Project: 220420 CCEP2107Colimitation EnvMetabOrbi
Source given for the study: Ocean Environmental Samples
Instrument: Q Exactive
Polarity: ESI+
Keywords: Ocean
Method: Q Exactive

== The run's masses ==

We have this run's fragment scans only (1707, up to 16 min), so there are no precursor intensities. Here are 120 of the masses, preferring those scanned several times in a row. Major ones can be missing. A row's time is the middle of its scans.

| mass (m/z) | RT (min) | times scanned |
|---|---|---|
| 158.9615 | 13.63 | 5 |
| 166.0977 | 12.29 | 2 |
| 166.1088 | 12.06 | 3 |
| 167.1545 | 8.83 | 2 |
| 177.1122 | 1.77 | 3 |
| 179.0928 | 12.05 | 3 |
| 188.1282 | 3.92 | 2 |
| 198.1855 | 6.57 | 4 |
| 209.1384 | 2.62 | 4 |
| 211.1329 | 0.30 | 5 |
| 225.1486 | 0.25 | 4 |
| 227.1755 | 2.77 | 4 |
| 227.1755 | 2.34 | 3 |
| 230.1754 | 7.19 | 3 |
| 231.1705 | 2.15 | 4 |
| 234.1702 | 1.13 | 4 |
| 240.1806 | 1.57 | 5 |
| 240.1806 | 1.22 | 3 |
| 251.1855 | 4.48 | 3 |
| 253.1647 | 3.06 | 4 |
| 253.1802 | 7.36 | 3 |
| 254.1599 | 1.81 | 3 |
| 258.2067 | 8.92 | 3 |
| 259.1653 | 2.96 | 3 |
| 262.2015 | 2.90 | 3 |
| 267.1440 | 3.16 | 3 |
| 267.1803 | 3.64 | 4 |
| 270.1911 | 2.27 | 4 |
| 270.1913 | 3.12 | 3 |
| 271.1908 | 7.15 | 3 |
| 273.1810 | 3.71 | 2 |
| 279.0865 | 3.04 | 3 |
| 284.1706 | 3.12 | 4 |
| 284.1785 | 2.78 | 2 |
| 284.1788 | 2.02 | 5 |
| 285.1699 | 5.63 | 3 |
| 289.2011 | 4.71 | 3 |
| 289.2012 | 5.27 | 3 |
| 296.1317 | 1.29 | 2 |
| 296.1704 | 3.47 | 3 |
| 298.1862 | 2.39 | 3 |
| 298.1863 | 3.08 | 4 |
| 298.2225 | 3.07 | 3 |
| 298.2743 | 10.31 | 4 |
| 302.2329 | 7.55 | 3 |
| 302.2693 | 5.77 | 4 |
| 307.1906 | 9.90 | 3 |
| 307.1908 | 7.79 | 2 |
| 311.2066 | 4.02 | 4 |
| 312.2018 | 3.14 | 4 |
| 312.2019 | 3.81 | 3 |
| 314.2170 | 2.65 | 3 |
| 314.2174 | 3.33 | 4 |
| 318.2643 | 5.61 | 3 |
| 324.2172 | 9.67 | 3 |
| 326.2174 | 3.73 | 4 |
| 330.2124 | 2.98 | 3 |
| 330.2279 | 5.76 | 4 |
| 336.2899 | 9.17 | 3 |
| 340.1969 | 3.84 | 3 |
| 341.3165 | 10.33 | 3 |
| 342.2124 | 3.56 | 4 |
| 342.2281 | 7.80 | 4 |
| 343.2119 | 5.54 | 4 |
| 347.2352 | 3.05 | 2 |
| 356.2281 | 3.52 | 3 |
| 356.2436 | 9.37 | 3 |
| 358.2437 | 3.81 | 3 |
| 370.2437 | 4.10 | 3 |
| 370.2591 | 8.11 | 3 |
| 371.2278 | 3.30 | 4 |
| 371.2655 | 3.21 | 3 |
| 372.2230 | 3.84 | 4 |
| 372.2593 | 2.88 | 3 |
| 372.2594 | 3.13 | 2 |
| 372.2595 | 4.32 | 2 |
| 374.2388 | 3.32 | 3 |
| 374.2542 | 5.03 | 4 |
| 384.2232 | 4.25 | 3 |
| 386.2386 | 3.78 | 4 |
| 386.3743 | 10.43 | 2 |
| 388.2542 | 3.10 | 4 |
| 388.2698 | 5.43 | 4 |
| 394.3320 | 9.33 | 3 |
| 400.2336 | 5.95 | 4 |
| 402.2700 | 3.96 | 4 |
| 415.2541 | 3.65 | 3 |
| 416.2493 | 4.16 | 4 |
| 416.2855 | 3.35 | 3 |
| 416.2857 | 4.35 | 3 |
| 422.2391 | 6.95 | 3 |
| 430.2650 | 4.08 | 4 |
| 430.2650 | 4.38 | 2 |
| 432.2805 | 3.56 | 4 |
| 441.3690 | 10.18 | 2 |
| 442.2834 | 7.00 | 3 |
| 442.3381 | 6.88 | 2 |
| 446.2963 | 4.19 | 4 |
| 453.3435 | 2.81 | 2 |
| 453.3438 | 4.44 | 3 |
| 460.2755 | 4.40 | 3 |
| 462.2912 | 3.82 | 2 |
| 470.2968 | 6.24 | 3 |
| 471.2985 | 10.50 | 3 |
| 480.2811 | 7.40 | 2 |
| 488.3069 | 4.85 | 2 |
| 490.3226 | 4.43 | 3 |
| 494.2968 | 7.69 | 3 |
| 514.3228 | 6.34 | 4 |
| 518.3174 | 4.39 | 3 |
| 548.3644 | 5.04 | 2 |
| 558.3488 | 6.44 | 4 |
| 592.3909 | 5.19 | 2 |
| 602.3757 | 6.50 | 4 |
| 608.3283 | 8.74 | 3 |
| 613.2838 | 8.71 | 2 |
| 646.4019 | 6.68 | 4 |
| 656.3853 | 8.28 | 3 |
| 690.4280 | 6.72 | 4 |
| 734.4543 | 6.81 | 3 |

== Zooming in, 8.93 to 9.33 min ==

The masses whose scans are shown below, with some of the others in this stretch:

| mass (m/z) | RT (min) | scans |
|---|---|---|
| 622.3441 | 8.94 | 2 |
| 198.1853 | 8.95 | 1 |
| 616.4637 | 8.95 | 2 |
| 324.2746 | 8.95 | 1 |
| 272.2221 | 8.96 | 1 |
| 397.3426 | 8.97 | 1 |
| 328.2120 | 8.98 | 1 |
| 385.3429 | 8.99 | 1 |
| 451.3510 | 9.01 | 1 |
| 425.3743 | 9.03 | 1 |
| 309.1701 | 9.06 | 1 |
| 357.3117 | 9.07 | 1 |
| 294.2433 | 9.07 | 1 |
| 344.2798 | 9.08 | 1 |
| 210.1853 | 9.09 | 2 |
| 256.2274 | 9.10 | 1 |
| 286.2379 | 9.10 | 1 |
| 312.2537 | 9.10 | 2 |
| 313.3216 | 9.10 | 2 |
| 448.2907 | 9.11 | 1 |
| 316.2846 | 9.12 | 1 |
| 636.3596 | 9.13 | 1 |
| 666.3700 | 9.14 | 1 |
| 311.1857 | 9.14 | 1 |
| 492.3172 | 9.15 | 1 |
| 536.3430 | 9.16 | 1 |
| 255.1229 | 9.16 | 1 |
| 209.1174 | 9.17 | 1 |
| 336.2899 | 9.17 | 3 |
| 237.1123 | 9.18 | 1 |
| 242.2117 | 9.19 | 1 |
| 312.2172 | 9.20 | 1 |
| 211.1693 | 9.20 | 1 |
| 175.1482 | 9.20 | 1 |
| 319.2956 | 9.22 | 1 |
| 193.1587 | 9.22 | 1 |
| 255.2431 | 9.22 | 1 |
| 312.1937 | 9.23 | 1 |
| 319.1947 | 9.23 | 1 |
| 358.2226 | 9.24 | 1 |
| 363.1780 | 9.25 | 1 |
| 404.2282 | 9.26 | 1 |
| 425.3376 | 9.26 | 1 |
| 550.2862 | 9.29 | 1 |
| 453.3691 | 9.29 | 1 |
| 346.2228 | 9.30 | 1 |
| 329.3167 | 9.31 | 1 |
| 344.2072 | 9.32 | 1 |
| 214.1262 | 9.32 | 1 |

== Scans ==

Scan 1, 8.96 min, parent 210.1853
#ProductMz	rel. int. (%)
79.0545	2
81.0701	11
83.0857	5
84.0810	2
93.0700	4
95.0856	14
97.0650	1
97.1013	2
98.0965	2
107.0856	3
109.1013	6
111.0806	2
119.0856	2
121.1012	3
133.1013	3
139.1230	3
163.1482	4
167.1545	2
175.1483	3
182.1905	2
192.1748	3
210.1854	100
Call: Composition C13H24NO+; not identified further. (p = 1.00).
Annotated peaks:
  m/z 79.0545 C6H7+ (C7H17NO lost)
  m/z 81.0701 C6H9+ (C7H15NO lost)
  m/z 83.0857 C6H11+ (C7H13NO lost)
  m/z 84.0810 C5H10N+ (C8H14O lost)
  m/z 93.0700 C7H9+ (C6H15NO lost)
  m/z 95.0856 C7H11+ (C6H13NO lost)
  m/z 97.0650 C6H9O+ (C7H15N lost)
  m/z 97.1013 C7H13+ (C6H11NO lost)
  m/z 98.0965 C6H12N+ (C7H12O lost)
  m/z 107.0856 C8H11+ (C5H13NO lost)
  m/z 109.1013 C8H13+ (C5H11NO lost)
  m/z 111.0806 C7H11O+ (C6H13N lost)
  m/z 121.1012 C9H13+ (C4H11NO lost)
  m/z 163.1482 C12H19+ (CH5NO lost)
  m/z 175.1483 C13H19+ (H2O + NH3 lost)
  m/z 182.1905 C12H24N+ (CO lost)
  m/z 192.1748 C13H22N+ (H2O lost)
  m/z 210.1854 C13H24NO+ (precursor)

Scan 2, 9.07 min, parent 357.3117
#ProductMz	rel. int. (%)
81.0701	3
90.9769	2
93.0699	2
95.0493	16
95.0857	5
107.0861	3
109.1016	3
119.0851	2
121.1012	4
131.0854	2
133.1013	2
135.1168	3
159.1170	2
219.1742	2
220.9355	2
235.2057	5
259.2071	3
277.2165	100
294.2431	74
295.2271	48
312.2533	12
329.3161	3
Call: Best ion formula, uncertain: C20H41N2O3+. This spectrum alone may not be enough to confirm it. Some main peaks are unassigned, so the spectrum may be mixed.

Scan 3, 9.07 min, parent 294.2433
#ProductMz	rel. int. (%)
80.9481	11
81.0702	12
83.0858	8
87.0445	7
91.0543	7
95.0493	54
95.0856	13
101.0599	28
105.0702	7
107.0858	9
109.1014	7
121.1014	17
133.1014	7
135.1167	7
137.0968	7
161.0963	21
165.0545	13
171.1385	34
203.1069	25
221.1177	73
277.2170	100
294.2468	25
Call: Composition C18H32NO2+; not identified further. (p = 1.00).
Annotated peaks:
  m/z 81.0702 C6H9+
  m/z 83.0858 C6H11+
  m/z 87.0445 C4H7O2+
  m/z 91.0543 C7H7+
  m/z 95.0493 C6H7O+ (C12H25NO lost)
  m/z 95.0856 C7H11+ (C11H21NO2 lost)
  m/z 101.0599 C5H9O2+ (C13H23N lost)
  m/z 105.0702 C8H9+ (C10H23NO2 lost)
  m/z 107.0858 C8H11+ (C10H21NO2 lost)
  m/z 109.1014 C8H13+ (C10H19NO2 lost)
  m/z 121.1014 C9H13+ (C9H19NO2 lost)
  m/z 135.1167 C10H15+ (C8H17NO2 lost)
  m/z 137.0968 C9H13O+ (C9H19NO lost)
  m/z 161.0963 C11H13O+
  m/z 171.1385 C10H19O2+ (C8H13N lost)
  m/z 277.2170 C18H29O2+ (NH3 lost)

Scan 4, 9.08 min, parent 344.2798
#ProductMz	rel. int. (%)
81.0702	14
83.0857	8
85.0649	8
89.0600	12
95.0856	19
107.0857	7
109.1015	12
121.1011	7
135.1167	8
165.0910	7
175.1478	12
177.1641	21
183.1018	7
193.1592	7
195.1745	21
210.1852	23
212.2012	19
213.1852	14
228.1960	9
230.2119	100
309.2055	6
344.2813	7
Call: Composition C19H38NO4+; not identified further. (p = 0.96).
Annotated peaks:
  m/z 81.0702 C6H9+
  m/z 83.0857 C6H11+
  m/z 85.0649 C5H9O+
  m/z 95.0856 C7H11+
  m/z 107.0857 C8H11+
  m/z 109.1015 C8H13+
  m/z 121.1011 C9H13+
  m/z 135.1167 C10H15+
  m/z 165.0910 C10H13O2+
  m/z 175.1478 C13H19+
  m/z 177.1641 C13H21+
  m/z 183.1018 C10H15O3+
  m/z 195.1745 C13H23O+ (C6H15NO3 lost)
  m/z 210.1852 C13H24NO+ (C6H14O3 lost)
  m/z 212.2012 C13H26NO+ (C6H12O3 lost)
  m/z 213.1852 C13H25O2+ (C6H13NO2 lost)
  m/z 228.1960 C13H26NO2+ (C6H12O2 lost)
  m/z 230.2119 C13H28NO2+ (C6H10O2 lost)
  m/z 344.2813 C19H38NO4+ (precursor)

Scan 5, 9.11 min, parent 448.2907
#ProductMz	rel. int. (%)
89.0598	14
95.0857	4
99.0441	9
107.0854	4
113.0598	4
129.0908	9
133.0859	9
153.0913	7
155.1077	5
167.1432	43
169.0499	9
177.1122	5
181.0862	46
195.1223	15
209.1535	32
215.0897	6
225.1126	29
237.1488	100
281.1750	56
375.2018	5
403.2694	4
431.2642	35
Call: Ion C22H42NO8+, likely [M+NH4]+ of C22H38O8; structure open. (p = 0.95).
Annotated peaks:
  m/z 89.0598 C4H9O2+
  m/z 99.0441 C5H7O2+
  m/z 129.0908 C7H13O2+
  m/z 153.0913 C9H13O2+
  m/z 155.1077 C9H15O2+
  m/z 167.1432 C11H19O+
  m/z 169.0499 C8H9O4+
  m/z 177.1122 C8H17O4+
  m/z 181.0862 C10H13O3+
  m/z 195.1223 C8H19O5+
  m/z 209.1535 C13H21O2+
  m/z 225.1126 C12H17O4+
  m/z 237.1488 C14H21O3+
  m/z 375.2018 C18H31O8+ (C4H11N lost)
  m/z 403.2694 C21H39O7+ (CH3NO lost)
  m/z 431.2642 C22H39O8+ (NH3 lost)

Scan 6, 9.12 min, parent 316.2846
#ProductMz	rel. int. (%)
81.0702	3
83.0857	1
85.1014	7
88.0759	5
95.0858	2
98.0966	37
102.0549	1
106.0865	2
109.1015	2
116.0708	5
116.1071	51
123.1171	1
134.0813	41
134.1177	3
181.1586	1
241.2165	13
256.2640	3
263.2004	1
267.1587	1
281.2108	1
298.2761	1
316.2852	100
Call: Composition C18H38NO3+; not identified further. (p = 1.00).
Annotated peaks:
  m/z 81.0702 C6H9+
  m/z 85.1014 C6H13+
  m/z 88.0759 C4H10NO+
  m/z 98.0966 C6H12N+
  m/z 116.0708 C5H10NO2+
  m/z 116.1071 C6H14NO+
  m/z 134.0813 C5H12NO3+ (C13H26 lost)
  m/z 134.1177 C6H16NO2+ (C12H22O lost)
  m/z 241.2165 C15H29O2+ (C3H9NO lost)
  m/z 256.2640 C16H34NO+ (C2H4O2 lost)
  m/z 316.2852 C18H38NO3+ (precursor)

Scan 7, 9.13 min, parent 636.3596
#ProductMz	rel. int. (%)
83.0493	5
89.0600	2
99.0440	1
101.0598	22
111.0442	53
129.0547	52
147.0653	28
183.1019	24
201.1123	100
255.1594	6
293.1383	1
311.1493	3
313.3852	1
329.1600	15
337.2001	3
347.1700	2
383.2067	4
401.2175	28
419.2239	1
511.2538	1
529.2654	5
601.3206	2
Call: Ion C30H54NO13+, likely [M+NH4]+ of C30H50O13; structure open. (p = 0.95).
Candidates for C30H50O13 [M+NH4]+, with the chance of each:
  O=C(O)CCCCC(=O)OCCCCOC(=O)CCCCC(=O)OCCCCOC(=O)CCCCC(=O)OCCCCO (in silico): 0.19
  something else: 0.81
Annotated peaks:
  m/z 83.0493 C5H7O+
  m/z 101.0598 C5H9O2+
  m/z 111.0442 C6H7O2+
  m/z 129.0547 C6H9O3+
  m/z 147.0653 C6H11O4+
  m/z 183.1019 C10H15O3+
  m/z 201.1123 C10H17O4+
  m/z 255.1594 C14H23O4+
  m/z 329.1600 C16H25O7+
  m/z 401.2175 C20H33O8+

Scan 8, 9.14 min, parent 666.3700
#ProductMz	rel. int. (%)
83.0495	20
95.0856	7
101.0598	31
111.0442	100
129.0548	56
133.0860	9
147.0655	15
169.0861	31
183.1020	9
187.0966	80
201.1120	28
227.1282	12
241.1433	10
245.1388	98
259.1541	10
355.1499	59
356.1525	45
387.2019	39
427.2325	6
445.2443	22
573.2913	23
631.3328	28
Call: Ion C31H56NO14+, likely [M+NH4]+ of C31H52O14; structure open. (p = 0.92).
Annotated peaks:
  m/z 83.0495 C5H7O+
  m/z 95.0856 C7H11+
  m/z 101.0598 C5H9O2+
  m/z 111.0442 C6H7O2+
  m/z 129.0548 C6H9O3+
  m/z 147.0655 C6H11O4+
  m/z 169.0861 C9H13O3+
  m/z 183.1020 C10H15O3+
  m/z 187.0966 C9H15O4+
  m/z 201.1120 C10H17O4+
  m/z 227.1282 C12H19O4+
  m/z 241.1433 C13H21O4+
  m/z 245.1388 C12H21O5+
  m/z 259.1541 C13H23O5+
  m/z 387.2019 C19H31O8+
  m/z 427.2325 C22H35O8+
  m/z 445.2443 C22H37O9+
  m/z 573.2913 C28H45O12+
  m/z 631.3328 C31H51O13+ (H2O + NH3 lost)

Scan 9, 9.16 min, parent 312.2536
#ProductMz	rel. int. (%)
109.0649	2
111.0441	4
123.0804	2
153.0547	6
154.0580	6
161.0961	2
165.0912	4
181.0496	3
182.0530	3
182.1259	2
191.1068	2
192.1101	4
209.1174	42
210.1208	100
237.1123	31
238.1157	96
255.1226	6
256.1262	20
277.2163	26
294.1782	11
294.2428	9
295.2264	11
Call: Composition C18H34NO3+; not identified further. A better scan would help confirm this. Some main peaks are unassigned, so the spectrum may be mixed.

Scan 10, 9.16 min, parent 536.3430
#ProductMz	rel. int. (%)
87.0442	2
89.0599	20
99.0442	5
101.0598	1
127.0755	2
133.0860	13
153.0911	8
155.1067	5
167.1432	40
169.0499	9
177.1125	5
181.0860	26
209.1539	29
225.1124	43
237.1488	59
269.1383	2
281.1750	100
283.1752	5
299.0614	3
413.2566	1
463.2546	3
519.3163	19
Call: C26H50NO10+ fits the precursor's mass; [M+NH4]+ of C26H46O10. Structure not assigned.
Annotated peaks:
  m/z 89.0599 C4H9O2+
  m/z 99.0442 C5H7O2+
  m/z 153.0911 C9H13O2+
  m/z 155.1067 C9H15O2+
  m/z 167.1432 C11H19O+
  m/z 169.0499 C8H9O4+
  m/z 177.1125 C8H17O4+
  m/z 181.0860 C10H13O3+
  m/z 209.1539 C13H21O2+
  m/z 225.1124 C12H17O4+
  m/z 237.1488 C14H21O3+
  m/z 281.1750 C16H25O4+
  m/z 283.1752 C12H27O7+
  m/z 519.3163 C26H47O10+ (NH3 lost)

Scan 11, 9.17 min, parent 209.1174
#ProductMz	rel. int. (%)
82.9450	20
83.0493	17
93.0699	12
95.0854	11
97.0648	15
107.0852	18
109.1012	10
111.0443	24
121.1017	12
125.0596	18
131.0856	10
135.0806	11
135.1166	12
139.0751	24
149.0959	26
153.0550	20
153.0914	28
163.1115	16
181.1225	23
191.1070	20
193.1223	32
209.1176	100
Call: Composition C12H17O3+; not identified further. (p = 0.99).
Annotated peaks:
  m/z 83.0493 C5H7O+ (C7H10O2 lost)
  m/z 93.0699 C7H9+ (C5H8O3 lost)
  m/z 95.0854 C7H11+ (C5H6O3 lost)
  m/z 97.0648 C6H9O+ (C6H8O2 lost)
  m/z 107.0852 C8H11+ (C4H6O3 lost)
  m/z 109.1012 C8H13+ (C4H4O3 lost)
  m/z 111.0443 C6H7O2+ (C6H10O lost)
  m/z 121.1017 C9H13+ (C3H4O3 lost)
  m/z 125.0596 C7H9O2+ (C5H8O lost)
  m/z 131.0856 C10H11+ (C2H6O3 lost)
  m/z 135.0806 C9H11O+ (C3H6O2 lost)
  m/z 135.1166 C10H15+ (C2H2O3 lost)
  m/z 139.0751 C8H11O2+ (C4H6O lost)
  m/z 149.0959 C10H13O+ (C2H4O2 lost)
  m/z 153.0550 C8H9O3+ (C4H8 lost)
  m/z 153.0914 C9H13O2+ (C3H4O lost)
  m/z 163.1115 C11H15O+ (CH2O2 lost)
  m/z 181.1225 C11H17O2+ (CO lost)
  m/z 191.1070 C12H15O2+ (H2O lost)
  m/z 209.1176 C12H17O3+ (precursor)

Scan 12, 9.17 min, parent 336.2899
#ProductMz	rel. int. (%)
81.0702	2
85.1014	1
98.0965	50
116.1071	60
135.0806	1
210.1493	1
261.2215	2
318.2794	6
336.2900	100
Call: Ion C21H38NO2+, likely [M+H]+ of C21H37NO2; structure open. (p = 0.98).
Annotated peaks:
  m/z 98.0965 C6H12N+
  m/z 116.1071 C6H14NO+
  m/z 318.2794 C21H36NO+ (H2O lost)
  m/z 336.2900 C21H38NO2+ (precursor)

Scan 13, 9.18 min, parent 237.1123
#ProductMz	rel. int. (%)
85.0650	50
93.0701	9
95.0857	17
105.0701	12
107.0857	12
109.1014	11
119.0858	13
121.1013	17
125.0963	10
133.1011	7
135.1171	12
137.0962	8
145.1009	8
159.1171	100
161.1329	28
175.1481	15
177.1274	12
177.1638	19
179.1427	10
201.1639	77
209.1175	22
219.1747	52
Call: Composition C13H17O4+; not identified further. (p = 1.00).
Annotated peaks:
  m/z 85.0650 C5H9O+ (C8H8O3 lost)
  m/z 93.0701 C7H9+ (C6H8O4 lost)
  m/z 95.0857 C7H11+ (C6H6O4 lost)
  m/z 105.0701 C8H9+ (C5H8O4 lost)
  m/z 107.0857 C8H11+ (C5H6O4 lost)
  m/z 109.1014 C8H13+ (C5H4O4 lost)
  m/z 119.0858 C9H11+ (C4H6O4 lost)
  m/z 121.1013 C9H13+ (C4H4O4 lost)
  m/z 125.0963 C8H13O+ (C5H4O3 lost)
  m/z 135.1171 C10H15+ (C3H2O4 lost)
  m/z 137.0962 C9H13O+ (C4H4O3 lost)
  m/z 145.1009 C11H13+ (C2H4O4 lost)
  m/z 159.1171 C12H15+ (CH2O4 lost)
  m/z 209.1175 C12H17O3+ (CO lost)

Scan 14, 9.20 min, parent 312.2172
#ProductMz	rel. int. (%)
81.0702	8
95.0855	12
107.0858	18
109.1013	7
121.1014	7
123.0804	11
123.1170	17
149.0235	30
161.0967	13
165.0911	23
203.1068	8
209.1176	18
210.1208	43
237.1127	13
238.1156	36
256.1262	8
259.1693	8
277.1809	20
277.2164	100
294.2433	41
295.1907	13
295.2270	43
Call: Best ion formula, uncertain: C17H30NO4+. Some main peaks are unassigned, so the spectrum may be mixed.

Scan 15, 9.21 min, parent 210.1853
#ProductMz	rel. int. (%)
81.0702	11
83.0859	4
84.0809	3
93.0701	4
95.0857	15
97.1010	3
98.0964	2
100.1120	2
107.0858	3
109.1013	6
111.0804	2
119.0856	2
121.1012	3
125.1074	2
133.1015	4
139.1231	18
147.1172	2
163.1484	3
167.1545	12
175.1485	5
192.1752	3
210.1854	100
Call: Composition C13H24NO+; not identified further. (p = 1.00).
Annotated peaks:
  m/z 81.0702 C6H9+ (C7H15NO lost)
  m/z 83.0859 C6H11+ (C7H13NO lost)
  m/z 84.0809 C5H10N+ (C8H14O lost)
  m/z 93.0701 C7H9+ (C6H15NO lost)
  m/z 95.0857 C7H11+ (C6H13NO lost)
  m/z 97.1010 C7H13+ (C6H11NO lost)
  m/z 98.0964 C6H12N+ (C7H12O lost)
  m/z 100.1120 C6H14N+ (C7H10O lost)
  m/z 107.0858 C8H11+ (C5H13NO lost)
  m/z 109.1013 C8H13+ (C5H11NO lost)
  m/z 111.0804 C7H11O+ (C6H13N lost)
  m/z 121.1012 C9H13+ (C4H11NO lost)
  m/z 147.1172 C11H15+
  m/z 163.1484 C12H19+ (CH5NO lost)
  m/z 175.1485 C13H19+ (H2O + NH3 lost)
  m/z 192.1752 C13H22N+ (H2O lost)
  m/z 210.1854 C13H24NO+ (precursor)

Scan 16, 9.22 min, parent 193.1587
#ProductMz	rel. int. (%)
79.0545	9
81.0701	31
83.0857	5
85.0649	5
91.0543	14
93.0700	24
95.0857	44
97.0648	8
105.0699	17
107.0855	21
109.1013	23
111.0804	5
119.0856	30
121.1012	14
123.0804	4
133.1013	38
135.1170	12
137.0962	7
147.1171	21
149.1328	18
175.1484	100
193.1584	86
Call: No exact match. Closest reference: 12-Hydroxy lauric acid, O=C(O)CCCCCCCCCCCO ([M+H-2H2O]+ 181.1587), shifted by +12.0000 (+C). That gives C13H21O+. Treat the relationship as a lead only.
Annotated peaks:
  m/z 79.0545 C6H7+ (C7H14O lost)
  m/z 81.0701 C6H9+ (C7H12O lost)
  m/z 83.0857 C6H11+ (C7H10O lost)
  m/z 85.0649 C5H9O+ (C8H12 lost)
  m/z 91.0543 C7H7+ (C6H14O lost)
  m/z 93.0700 C7H9+ (C6H12O lost)
  m/z 95.0857 C7H11+ (C6H10O lost)
  m/z 97.0648 C6H9O+ (C7H12 lost)
  m/z 105.0699 C8H9+ (C5H12O lost)
  m/z 107.0855 C8H11+ (C5H10O lost)
  m/z 109.1013 C8H13+ (C5H8O lost)
  m/z 111.0804 C7H11O+ (C6H10 lost)
  m/z 119.0856 C9H11+ (C4H10O lost)
  m/z 121.1012 C9H13+ (C4H8O lost)
  m/z 123.0804 C8H11O+ (C5H10 lost)
  m/z 135.1170 C10H15+ (C3H6O lost)
  m/z 137.0962 C9H13O+ (C4H8 lost)
  m/z 147.1171 C11H15+ (C2H6O lost)
  m/z 149.1328 C11H17+ (C2H4O lost)
  m/z 175.1484 C13H19+ (H2O lost)
  m/z 193.1584 C13H21O+ (precursor)

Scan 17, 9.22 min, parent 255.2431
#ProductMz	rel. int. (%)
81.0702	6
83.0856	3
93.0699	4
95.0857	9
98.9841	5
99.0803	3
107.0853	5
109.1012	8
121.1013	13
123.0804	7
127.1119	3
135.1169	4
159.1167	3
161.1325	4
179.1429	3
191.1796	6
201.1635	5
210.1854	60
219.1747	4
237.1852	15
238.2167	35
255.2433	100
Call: Best ion formula, uncertain: C15H31N2O+. This spectrum alone may not be enough to confirm it. (p = 0.64).
Annotated peaks:
  m/z 81.0702 C6H9+ (C9H22N2O lost)
  m/z 83.0856 C6H11+ (C9H20N2O lost)
  m/z 93.0699 C7H9+
  m/z 95.0857 C7H11+ (C8H20N2O lost)
  m/z 99.0803 C6H11O+ (C9H20N2 lost)
  m/z 107.0853 C8H11+
  m/z 109.1012 C8H13+ (C7H18N2O lost)
  m/z 121.1013 C9H13+
  m/z 123.0804 C8H11O+
  m/z 127.1119 C8H15O+ (C7H16N2 lost)
  m/z 135.1169 C10H15+
  m/z 191.1796 C14H23+
  m/z 210.1854 C13H24NO+ (C2H7N lost)
  m/z 238.2167 C15H28NO+ (NH3 lost)
  m/z 255.2433 C15H31N2O+ (precursor)

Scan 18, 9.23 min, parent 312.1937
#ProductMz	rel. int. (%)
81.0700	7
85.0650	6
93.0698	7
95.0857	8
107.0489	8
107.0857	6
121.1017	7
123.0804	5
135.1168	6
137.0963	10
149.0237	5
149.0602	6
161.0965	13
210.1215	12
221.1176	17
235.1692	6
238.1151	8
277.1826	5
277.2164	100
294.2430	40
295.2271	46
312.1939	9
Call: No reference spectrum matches. Formula: undetermined. Small ions: 137.0963 C9H13O+, 135.1168 C10H15+, 123.0804 C8H11O+, 121.1017 C9H13+, 107.0857 C8H11+, 107.0489 C7H7O+, 95.0857 C7H11+, 93.0698 C7H9+, 85.0650 C5H9O+, 81.0700 C6H9+.

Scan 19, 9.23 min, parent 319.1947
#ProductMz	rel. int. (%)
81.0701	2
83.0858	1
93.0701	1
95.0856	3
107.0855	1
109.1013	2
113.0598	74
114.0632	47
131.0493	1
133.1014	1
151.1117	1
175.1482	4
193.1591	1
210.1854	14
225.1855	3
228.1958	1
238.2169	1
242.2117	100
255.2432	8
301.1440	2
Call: Best ion formula, uncertain: C15H28NO6+. The selected precursor is its M+1 isotope peak. (p = 0.67)

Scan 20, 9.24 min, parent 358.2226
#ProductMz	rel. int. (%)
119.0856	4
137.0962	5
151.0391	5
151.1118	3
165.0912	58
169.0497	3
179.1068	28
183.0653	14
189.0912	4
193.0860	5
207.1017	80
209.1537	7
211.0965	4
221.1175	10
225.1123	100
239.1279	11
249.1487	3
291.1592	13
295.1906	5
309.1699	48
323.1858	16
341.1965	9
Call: Ion C18H32NO6+, likely [M+NH4]+ of C18H28O6; structure open. (p = 0.99).
Annotated peaks:
  m/z 119.0856 C9H11+
  m/z 137.0962 C9H13O+
  m/z 151.0391 C8H7O3+
  m/z 165.0912 C10H13O2+ (C8H19NO4 lost)
  m/z 179.1068 C11H15O2+ (C7H17NO4 lost)
  m/z 183.0653 C9H11O4+ (C9H21NO2 lost)
  m/z 193.0860 C11H13O3+
  m/z 209.1537 C13H21O2+ (C5H11NO4 lost)
  m/z 225.1123 C12H17O4+ (C6H15NO2 lost)
  m/z 239.1279 C13H19O4+ (C5H13NO2 lost)
  m/z 291.1592 C17H23O4+
  m/z 295.1906 C17H27O4+ (CH5NO2 lost)
  m/z 309.1699 C17H25O5+
  m/z 323.1858 C18H27O5+ (H2O + NH3 lost)
  m/z 341.1965 C18H29O6+ (NH3 lost)

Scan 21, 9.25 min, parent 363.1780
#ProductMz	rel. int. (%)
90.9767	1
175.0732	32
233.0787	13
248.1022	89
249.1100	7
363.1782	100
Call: Comes out with scan 20, and the two masses fit one molecule, C18H28O6, as [M+NH4]+ there and [M+Na]+ here. The ion is then C18H28NaO6+.
Annotated peaks:
  m/z 175.0732 C9H12NaO2+ (C9H16O4 lost)
  m/z 233.0787 C11H14NaO4+ (C7H14O2 lost)
  m/z 248.1022 C12H17NaO4+•
  m/z 249.1100 C12H18NaO4+ (C6H10O2 lost)
  m/z 363.1782 C18H28NaO6+ (precursor)

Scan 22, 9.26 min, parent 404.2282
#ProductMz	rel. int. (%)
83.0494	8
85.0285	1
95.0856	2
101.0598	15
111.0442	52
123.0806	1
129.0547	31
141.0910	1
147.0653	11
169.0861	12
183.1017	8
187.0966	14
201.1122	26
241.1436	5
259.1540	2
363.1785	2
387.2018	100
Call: Ion C19H34NO8+, likely [M+NH4]+ of C19H30O8; structure open. (p = 0.98).
Annotated peaks:
  m/z 83.0494 C5H7O+
  m/z 101.0598 C5H9O2+
  m/z 111.0442 C6H7O2+
  m/z 129.0547 C6H9O3+
  m/z 147.0653 C6H11O4+
  m/z 169.0861 C9H13O3+
  m/z 183.1017 C10H15O3+
  m/z 187.0966 C9H15O4+
  m/z 201.1122 C10H17O4+
  m/z 241.1436 C13H21O4+ (C6H13NO4 lost)
  m/z 387.2018 C19H31O8+ (NH3 lost)

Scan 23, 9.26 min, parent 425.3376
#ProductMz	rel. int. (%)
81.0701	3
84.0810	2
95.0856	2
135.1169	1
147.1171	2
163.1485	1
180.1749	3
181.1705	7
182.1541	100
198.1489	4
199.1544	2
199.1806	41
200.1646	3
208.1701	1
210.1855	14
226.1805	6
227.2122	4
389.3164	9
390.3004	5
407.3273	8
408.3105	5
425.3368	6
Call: Composition C24H45N2O4+; not identified further. (p = 0.96).
Annotated peaks:
  m/z 181.1705 C11H21N2+
  m/z 182.1541 C11H20NO+
  m/z 198.1489 C11H20NO2+
  m/z 199.1806 C11H23N2O+
  m/z 210.1855 C13H24NO+
  m/z 226.1805 C13H24NO2+ (C11H21NO2 lost)
  m/z 389.3164 C24H41N2O2+ (2 H2O lost)
  m/z 390.3004 C24H40NO3+ (H2O + NH3 lost)
  m/z 407.3273 C24H43N2O3+ (H2O lost)
  m/z 408.3105 C24H42NO4+ (NH3 lost)
  m/z 425.3368 C24H45N2O4+ (precursor)

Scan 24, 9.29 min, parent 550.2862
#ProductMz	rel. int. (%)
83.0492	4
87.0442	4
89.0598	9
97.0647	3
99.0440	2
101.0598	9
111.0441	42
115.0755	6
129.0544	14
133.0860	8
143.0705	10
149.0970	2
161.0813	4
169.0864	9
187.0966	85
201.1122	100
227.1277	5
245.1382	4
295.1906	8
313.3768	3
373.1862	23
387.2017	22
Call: Ion C25H44NO12+, likely [M+NH4]+ of C25H40O12; structure open. (p = 0.98).
Annotated peaks:
  m/z 83.0492 C5H7O+
  m/z 87.0442 C4H7O2+
  m/z 89.0598 C4H9O2+
  m/z 101.0598 C5H9O2+
  m/z 111.0441 C6H7O2+
  m/z 115.0755 C6H11O2+
  m/z 129.0544 C6H9O3+
  m/z 143.0705 C7H11O3+
  m/z 161.0813 C7H13O4+
  m/z 169.0864 C9H13O3+
  m/z 187.0966 C9H15O4+
  m/z 201.1122 C10H17O4+
  m/z 227.1277 C12H19O4+
  m/z 295.1906 C17H27O4+
  m/z 373.1862 C18H29O8+ (C7H15NO4 lost)
  m/z 387.2017 C19H31O8+ (C6H13NO4 lost)

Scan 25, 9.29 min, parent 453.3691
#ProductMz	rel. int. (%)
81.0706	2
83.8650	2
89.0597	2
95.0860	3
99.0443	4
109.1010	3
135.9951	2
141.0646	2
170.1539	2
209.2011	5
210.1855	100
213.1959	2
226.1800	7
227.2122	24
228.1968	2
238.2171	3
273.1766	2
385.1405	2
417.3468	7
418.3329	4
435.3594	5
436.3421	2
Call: Best ion formula, uncertain: C26H49N2O4+. (p = 0.85).
Annotated peaks:
  m/z 209.2011 C13H25N2+
  m/z 210.1855 C13H24NO+
  m/z 226.1800 C13H24NO2+
  m/z 227.2122 C13H27N2O+
  m/z 417.3468 C26H45N2O2+ (2 H2O lost)
  m/z 418.3329 C26H44NO3+ (H2O + NH3 lost)
  m/z 435.3594 C26H47N2O3+ (H2O lost)

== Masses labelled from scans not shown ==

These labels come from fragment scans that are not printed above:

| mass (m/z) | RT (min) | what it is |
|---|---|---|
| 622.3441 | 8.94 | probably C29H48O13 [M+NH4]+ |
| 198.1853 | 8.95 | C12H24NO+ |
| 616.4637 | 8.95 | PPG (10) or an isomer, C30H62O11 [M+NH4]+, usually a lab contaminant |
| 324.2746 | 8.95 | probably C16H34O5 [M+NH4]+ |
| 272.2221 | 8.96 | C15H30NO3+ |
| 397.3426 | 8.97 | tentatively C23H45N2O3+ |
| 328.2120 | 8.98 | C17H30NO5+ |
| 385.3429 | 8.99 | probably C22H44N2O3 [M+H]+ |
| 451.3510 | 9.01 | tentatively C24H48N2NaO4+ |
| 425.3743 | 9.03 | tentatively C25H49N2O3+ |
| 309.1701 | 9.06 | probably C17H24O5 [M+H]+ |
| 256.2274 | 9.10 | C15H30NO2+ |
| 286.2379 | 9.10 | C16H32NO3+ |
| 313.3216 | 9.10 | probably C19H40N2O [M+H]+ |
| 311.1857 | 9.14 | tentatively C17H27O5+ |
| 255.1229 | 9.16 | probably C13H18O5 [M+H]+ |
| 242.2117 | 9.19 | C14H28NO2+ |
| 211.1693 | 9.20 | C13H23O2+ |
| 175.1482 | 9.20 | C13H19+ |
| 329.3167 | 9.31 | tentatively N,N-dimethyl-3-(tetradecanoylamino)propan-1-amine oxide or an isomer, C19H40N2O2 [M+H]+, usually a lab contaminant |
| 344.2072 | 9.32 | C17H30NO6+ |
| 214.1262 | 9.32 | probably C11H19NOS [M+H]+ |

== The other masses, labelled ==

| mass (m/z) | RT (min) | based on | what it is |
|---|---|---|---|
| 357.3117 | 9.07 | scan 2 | tentatively C20H41N2O3+ (the spectrum may be mixed) |
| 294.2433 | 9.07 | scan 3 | C18H32NO2+ |
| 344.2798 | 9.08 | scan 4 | C19H38NO4+ |
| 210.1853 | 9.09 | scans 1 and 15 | C13H24NO+ |
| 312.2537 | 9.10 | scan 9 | probably C18H34NO3+ (the spectrum may be mixed) |
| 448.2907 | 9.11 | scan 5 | probably C22H38O8 [M+NH4]+ |
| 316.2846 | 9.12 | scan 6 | C18H38NO3+ |
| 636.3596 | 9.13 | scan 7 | probably C30H50O13 [M+NH4]+ |
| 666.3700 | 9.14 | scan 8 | probably C31H52O14 [M+NH4]+ |
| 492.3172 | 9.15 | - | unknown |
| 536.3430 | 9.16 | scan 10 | probably C26H46O10 [M+NH4]+ |
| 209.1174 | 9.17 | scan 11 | C12H17O3+ |
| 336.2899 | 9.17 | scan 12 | probably C21H37NO2 [M+H]+ |
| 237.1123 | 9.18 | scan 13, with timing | probably [M+H-H2O]+ of the molecule that gives 255.1229 (C13H18O5) |
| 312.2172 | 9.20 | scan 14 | tentatively C17H30NO4+ (the spectrum may be mixed) |
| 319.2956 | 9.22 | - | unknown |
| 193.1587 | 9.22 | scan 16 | C13H21O+ |
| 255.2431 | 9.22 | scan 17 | tentatively C15H31N2O+ |
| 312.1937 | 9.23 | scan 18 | unknown |
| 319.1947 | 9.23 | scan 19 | perhaps an isotope peak of C15H28NO6+ |
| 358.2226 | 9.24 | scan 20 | probably C18H28O6 [M+NH4]+ |
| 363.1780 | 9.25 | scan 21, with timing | probably [M+Na]+ of the molecule that gives 358.2226 (C18H28O6) |
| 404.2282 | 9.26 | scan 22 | probably C19H30O8 [M+NH4]+ |
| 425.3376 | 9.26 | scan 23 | C24H45N2O4+ |
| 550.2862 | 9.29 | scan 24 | probably C25H40O12 [M+NH4]+ |
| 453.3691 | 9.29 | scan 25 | tentatively C26H49N2O4+ |
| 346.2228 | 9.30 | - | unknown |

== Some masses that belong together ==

- At 9.16 min, 2 masses probably come from one molecule, C13H18O5: 255.1229 [M+H]+ and 237.1123 [M+H-H2O]+.
- At 9.24 min, 2 masses probably come from one molecule, C18H28O6: 358.2226 [M+NH4]+ and 363.1780 [M+Na]+.